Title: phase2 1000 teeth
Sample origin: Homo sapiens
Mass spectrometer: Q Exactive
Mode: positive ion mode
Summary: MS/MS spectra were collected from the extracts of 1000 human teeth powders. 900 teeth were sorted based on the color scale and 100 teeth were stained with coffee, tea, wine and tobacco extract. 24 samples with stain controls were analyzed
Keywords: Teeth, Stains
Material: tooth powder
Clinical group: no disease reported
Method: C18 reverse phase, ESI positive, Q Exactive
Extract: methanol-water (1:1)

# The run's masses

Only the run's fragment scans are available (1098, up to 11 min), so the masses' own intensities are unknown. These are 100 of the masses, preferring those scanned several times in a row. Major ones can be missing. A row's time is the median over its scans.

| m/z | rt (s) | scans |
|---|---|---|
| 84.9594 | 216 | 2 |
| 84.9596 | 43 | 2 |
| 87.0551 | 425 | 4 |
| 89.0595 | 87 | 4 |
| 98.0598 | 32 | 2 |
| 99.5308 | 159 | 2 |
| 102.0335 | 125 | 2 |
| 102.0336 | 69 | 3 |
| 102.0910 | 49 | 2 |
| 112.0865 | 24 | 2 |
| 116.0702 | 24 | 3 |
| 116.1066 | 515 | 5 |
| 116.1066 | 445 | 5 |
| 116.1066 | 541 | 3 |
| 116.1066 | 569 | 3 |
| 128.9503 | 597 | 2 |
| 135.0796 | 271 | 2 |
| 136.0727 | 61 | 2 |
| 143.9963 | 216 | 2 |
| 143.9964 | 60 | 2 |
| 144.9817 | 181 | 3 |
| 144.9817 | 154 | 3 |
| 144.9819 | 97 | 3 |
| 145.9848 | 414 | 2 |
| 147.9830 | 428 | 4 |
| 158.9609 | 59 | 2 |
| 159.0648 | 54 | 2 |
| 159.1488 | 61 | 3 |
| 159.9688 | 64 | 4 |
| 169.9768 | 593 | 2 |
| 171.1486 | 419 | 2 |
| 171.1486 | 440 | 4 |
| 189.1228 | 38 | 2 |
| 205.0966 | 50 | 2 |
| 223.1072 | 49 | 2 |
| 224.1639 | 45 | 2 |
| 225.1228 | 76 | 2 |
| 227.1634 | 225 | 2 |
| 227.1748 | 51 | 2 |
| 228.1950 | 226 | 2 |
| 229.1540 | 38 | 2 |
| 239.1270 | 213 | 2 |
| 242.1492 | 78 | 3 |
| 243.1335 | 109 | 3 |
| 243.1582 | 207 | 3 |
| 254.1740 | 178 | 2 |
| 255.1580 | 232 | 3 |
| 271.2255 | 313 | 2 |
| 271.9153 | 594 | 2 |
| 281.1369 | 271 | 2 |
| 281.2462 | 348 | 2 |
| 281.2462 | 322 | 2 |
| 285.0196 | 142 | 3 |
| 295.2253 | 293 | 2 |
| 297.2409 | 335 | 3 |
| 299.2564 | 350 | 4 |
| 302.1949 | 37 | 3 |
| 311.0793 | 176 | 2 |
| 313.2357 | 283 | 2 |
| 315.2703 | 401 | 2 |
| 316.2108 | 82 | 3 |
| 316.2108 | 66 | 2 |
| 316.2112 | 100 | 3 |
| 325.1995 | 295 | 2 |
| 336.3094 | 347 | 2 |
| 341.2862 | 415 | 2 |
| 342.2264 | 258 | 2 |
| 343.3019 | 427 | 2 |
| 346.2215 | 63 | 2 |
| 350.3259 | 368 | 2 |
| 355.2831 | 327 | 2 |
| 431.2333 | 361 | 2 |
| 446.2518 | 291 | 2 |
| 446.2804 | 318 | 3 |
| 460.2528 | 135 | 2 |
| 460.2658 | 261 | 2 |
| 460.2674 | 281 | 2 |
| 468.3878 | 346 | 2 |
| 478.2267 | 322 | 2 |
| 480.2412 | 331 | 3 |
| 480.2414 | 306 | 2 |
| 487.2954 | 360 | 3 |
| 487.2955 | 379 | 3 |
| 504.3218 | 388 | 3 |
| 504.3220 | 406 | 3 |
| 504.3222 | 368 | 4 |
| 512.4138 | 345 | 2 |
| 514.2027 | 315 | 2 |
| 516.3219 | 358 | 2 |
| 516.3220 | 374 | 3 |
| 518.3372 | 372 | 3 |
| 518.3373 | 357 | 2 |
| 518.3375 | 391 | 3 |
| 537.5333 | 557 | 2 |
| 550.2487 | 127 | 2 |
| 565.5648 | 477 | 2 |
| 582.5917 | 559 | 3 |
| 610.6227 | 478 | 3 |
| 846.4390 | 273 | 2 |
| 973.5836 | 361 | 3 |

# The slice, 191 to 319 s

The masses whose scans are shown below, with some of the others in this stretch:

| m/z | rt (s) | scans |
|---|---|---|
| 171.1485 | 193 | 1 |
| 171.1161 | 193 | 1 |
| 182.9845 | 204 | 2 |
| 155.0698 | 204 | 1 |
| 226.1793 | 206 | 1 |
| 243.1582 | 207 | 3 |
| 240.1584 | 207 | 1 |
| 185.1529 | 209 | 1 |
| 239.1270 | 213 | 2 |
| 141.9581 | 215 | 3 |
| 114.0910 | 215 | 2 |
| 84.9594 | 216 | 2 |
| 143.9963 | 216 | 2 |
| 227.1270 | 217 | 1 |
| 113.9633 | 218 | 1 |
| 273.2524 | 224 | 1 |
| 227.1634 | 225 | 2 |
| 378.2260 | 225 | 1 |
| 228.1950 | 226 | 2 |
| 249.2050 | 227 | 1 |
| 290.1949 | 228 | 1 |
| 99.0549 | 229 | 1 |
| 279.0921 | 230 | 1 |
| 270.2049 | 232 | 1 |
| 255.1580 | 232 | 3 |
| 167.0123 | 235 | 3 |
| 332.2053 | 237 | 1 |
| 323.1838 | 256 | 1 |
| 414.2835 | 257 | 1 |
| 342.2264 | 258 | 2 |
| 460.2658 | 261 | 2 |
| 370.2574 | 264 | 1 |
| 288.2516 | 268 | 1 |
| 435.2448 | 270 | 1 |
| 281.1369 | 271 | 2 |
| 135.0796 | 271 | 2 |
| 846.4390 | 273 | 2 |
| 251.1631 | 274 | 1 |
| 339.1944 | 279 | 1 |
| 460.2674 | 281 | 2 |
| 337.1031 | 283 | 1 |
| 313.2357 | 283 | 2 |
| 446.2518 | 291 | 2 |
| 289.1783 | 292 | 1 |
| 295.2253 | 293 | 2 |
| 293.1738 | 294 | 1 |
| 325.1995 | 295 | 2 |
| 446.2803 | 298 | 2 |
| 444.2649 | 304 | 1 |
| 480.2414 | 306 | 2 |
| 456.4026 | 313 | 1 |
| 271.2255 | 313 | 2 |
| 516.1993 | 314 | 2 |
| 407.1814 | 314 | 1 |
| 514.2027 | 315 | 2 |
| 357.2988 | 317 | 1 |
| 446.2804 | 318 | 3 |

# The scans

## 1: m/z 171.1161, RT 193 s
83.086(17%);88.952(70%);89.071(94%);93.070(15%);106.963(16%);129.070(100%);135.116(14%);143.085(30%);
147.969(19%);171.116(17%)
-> Ion formula probably C13H15+. Possibly formed in the source.

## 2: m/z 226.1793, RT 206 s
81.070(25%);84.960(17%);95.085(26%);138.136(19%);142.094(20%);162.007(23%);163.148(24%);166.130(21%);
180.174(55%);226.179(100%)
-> Composition C13H24NO2+; not identified further. A better scan would help confirm this.
Peaks: 81.070 C6H9+ (C7H15NO2 lost) | 95.085 C7H11+ (C6H13NO2 lost) | 163.148 C12H19+ (CH5NO2 lost) | 180.174 C12H22N+ (CH2O2 lost) | 226.179 C13H24NO2+ (precursor)

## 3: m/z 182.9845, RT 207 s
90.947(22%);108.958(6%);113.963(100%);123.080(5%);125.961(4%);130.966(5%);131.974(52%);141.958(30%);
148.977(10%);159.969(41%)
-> Reads as inorganic or metal-containing ion.

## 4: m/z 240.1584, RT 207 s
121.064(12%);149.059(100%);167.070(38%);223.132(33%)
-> Composition C13H22NO3+; not identified further. Much of the strong signal is not assigned to this ion.

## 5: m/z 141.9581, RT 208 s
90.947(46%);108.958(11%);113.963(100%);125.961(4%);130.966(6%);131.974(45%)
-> Reads as inorganic or metal-containing ion.

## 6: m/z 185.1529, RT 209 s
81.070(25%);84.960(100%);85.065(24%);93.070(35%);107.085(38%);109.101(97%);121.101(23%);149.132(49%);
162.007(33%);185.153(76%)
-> Ion C11H21O2+, likely [M+H]+ of C11H20O2; structure open.
Peaks: 81.070 C6H9+ (C5H12O2 lost) | 85.065 C5H9O+ (C6H12O lost) | 93.070 C7H9+ | 107.085 C8H11+ | 109.101 C8H13+ (C3H8O2 lost) | 121.101 C9H13+ | 149.132 C11H17+ (2 H2O lost) | 185.153 C11H21O2+ (precursor)

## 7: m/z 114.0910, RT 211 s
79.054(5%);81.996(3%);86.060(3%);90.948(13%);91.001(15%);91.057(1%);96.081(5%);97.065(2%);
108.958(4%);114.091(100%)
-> Composition C6H12NO+; not identified further.

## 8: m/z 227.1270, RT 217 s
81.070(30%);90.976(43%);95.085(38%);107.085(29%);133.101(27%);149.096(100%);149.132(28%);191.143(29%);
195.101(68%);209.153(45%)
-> Ion C12H19O4+, likely [M+H]+ of C12H18O4; structure open. A better scan would help confirm this.
Peaks: 81.070 C6H9+ (C6H10O4 lost) | 95.085 C7H11+ (C5H8O4 lost) | 107.085 C8H11+ (C4H8O4 lost) | 133.101 C10H13+ (C2H6O4 lost) | 149.096 C10H13O+ (C2H6O3 lost) | 149.132 C11H17+ (CH2O4 lost) | 195.101 C11H15O3+ (CH4O lost)

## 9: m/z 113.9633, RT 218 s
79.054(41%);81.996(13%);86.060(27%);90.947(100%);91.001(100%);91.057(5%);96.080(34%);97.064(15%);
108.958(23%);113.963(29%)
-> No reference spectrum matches. No confident formula.

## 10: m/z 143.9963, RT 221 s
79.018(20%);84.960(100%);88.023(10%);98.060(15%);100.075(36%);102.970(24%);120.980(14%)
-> Reads as calcium adduct ion (CaC3H6NO3+).

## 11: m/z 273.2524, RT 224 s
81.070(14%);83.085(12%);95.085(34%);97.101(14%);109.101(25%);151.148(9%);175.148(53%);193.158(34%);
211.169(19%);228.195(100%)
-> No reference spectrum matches. Candidate ion formulas, none certain: C15H33N2O2+, score 0.10. Mass differences fit C2H7N to 228.195. Low-mass fragments fit 97.101 C7H13+, 83.085 C6H11+.

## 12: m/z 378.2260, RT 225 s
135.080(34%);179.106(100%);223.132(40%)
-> Likely CC(C)(c1ccc(OCCO)cc1)c1ccc(OCCOCCO)cc1 (C21H28O5, [M+NH4]+). Class: Benzene and substituted derivatives.
Ranked candidates for C21H28O5 [M+NH4]+: CC(C)(c1ccc(OCCO)cc1)c1ccc(OCCOCCO)cc1, p=81% | not listed, p=19%
Peaks: 135.080 C9H11O+ | 179.106 C11H15O2+ from *C(C)(C)c1ccc(OCCO)cc1 | 223.132 C13H19O3+ from *C(C)(C)c1ccc(OCCOCCO)cc1

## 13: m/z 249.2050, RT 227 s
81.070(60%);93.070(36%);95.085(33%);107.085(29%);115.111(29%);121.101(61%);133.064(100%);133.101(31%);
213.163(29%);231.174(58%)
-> Ion formula probably C13H29O4+.
Peaks: 81.070 C6H9+ | 93.070 C7H9+ | 95.085 C7H11+ | 107.085 C8H11+ | 115.111 C7H15O+ (C6H14O3 lost) | 121.101 C9H13+ | 133.101 C10H13+

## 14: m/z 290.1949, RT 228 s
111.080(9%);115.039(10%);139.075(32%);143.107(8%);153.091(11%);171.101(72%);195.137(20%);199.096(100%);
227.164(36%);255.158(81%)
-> Ion C14H28NO5+, likely [M+NH4]+ of C14H24O5; structure open.
Peaks: 111.080 C7H11O+ (C7H17NO4 lost) | 115.039 C5H7O3+ (C9H21NO2 lost) | 139.075 C8H11O2+ | 143.107 C8H15O2+ (C6H13NO3 lost) | 153.091 C9H13O2+ | 171.101 C9H15O3+ (C5H13NO2 lost) | 195.137 C12H19O2+ | 227.164 C13H23O3+ (CH5NO2 lost) | 255.158 C14H23O4+ (H2O + NH3 lost)

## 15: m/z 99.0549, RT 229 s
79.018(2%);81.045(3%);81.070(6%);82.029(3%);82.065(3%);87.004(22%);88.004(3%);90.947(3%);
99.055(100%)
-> Ion formula probably C4H7N2O+.

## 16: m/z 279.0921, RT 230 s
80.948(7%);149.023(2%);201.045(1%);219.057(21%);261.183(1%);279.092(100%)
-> Ion formula probably C18H16OP+.

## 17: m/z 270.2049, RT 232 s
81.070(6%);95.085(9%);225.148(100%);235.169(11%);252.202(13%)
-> Ion C15H28NO3+, likely [M+NH4]+ of C15H24O3; structure open.
Peaks: 81.070 C6H9+ (C9H19NO3 lost) | 95.085 C7H11+ (C8H17NO3 lost) | 225.148 C13H21O3+ (C2H7N lost) | 235.169 C15H23O2+ (H2O + NH3 lost)

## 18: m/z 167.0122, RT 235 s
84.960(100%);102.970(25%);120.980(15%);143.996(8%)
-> Reads as inorganic or metal-containing ion.

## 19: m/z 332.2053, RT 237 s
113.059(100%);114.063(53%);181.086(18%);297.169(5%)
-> Ion formula probably C16H30NO6+.
Peaks: 113.059 C6H9O2+ | 181.086 C10H13O3+ | 297.169 C16H25O5+ (H2O + NH3 lost)

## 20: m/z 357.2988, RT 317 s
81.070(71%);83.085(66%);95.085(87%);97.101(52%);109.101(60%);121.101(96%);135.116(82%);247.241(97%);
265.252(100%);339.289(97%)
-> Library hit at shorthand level: MG 18:1 | C21H40O4 | [M+H]+.
Peaks: 81.070 C6H9+ | 83.085 C6H11+ | 95.085 C7H11+ | 97.101 C7H13+ | 109.101 C8H13+ | 121.101 C9H13+ | 135.116 C10H15+ | 247.241 C18H31+ | 265.252 C18H33O+ (C3H8O3 lost) | 339.289 C21H39O3+ (H2O lost)

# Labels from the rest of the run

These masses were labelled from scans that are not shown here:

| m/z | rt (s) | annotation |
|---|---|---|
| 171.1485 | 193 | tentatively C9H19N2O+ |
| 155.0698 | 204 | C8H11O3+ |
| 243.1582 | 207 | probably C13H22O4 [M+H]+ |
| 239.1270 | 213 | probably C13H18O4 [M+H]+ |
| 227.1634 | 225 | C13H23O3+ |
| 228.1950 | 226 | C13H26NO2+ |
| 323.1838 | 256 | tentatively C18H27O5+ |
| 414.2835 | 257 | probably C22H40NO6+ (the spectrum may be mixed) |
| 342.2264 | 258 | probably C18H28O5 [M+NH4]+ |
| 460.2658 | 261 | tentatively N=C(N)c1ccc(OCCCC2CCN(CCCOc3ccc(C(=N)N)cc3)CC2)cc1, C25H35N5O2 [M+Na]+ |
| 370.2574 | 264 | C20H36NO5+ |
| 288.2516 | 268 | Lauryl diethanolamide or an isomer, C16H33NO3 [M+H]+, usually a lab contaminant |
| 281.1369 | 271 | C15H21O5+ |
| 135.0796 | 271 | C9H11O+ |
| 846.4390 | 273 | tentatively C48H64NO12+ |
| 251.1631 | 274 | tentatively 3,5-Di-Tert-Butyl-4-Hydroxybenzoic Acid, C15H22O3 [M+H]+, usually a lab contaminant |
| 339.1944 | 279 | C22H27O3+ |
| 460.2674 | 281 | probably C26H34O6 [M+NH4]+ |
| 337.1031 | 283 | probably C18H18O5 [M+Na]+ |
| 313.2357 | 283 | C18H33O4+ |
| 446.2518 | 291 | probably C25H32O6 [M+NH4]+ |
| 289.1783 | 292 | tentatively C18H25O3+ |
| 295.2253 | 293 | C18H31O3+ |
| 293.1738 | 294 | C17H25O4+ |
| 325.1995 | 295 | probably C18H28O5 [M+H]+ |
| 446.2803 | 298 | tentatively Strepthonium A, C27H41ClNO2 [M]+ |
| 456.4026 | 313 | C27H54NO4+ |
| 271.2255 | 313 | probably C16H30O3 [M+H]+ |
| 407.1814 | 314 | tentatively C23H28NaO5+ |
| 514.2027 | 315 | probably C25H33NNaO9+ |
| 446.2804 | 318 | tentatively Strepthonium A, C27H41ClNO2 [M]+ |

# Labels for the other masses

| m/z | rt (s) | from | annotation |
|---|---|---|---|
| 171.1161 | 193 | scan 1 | tentatively C13H15+ |
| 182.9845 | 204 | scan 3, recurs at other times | probably an inorganic or metal-containing ion (perhaps background, or a peak's tail) |
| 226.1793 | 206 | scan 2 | probably C13H24NO2+ |
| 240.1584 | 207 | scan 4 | probably C13H22NO3+ (the spectrum may be mixed) |
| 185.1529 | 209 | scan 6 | probably C11H20O2 [M+H]+ |
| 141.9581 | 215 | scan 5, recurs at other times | probably an inorganic or metal-containing ion (perhaps background, or a peak's tail) |
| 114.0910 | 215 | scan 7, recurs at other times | probably C6H12NO+ (perhaps background, or a peak's tail) |
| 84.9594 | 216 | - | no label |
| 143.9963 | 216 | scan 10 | probably a calcium adduct ion |
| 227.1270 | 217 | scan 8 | probably C12H18O4 [M+H]+ |
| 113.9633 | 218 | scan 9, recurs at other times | no label (perhaps background, or a peak's tail) |
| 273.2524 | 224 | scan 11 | no label |
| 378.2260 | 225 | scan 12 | likely CC(C)(c1ccc(OCCO)cc1)c1ccc(OCCOCCO)cc1, C21H28O5 [M+NH4]+, usually a lab contaminant |
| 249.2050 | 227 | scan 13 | tentatively C13H29O4+ |
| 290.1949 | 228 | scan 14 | probably C14H24O5 [M+NH4]+ |
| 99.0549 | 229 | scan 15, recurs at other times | tentatively C4H7N2O+ (perhaps background, or a peak's tail) |
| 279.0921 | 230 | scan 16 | tentatively C18H16OP+ |
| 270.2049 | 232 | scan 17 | probably C15H24O3 [M+NH4]+ |
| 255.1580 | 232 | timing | probably [M+H-H2O]+ of the molecule that gives 290.1949 (C14H24O5) |
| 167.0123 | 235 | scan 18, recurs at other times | probably an inorganic or metal-containing ion (perhaps background, or a peak's tail) |
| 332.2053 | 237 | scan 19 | tentatively C16H30NO6+ |
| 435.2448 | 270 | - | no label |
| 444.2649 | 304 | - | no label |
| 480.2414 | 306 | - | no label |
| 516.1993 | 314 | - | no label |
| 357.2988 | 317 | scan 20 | putatively MG 18:1, C21H40O4 [M+H]+ |

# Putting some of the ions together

- At 228 s, 2 masses probably come from one molecule, C14H24O5: 290.1949 [M+NH4]+ and 255.1580 [M+H-H2O]+.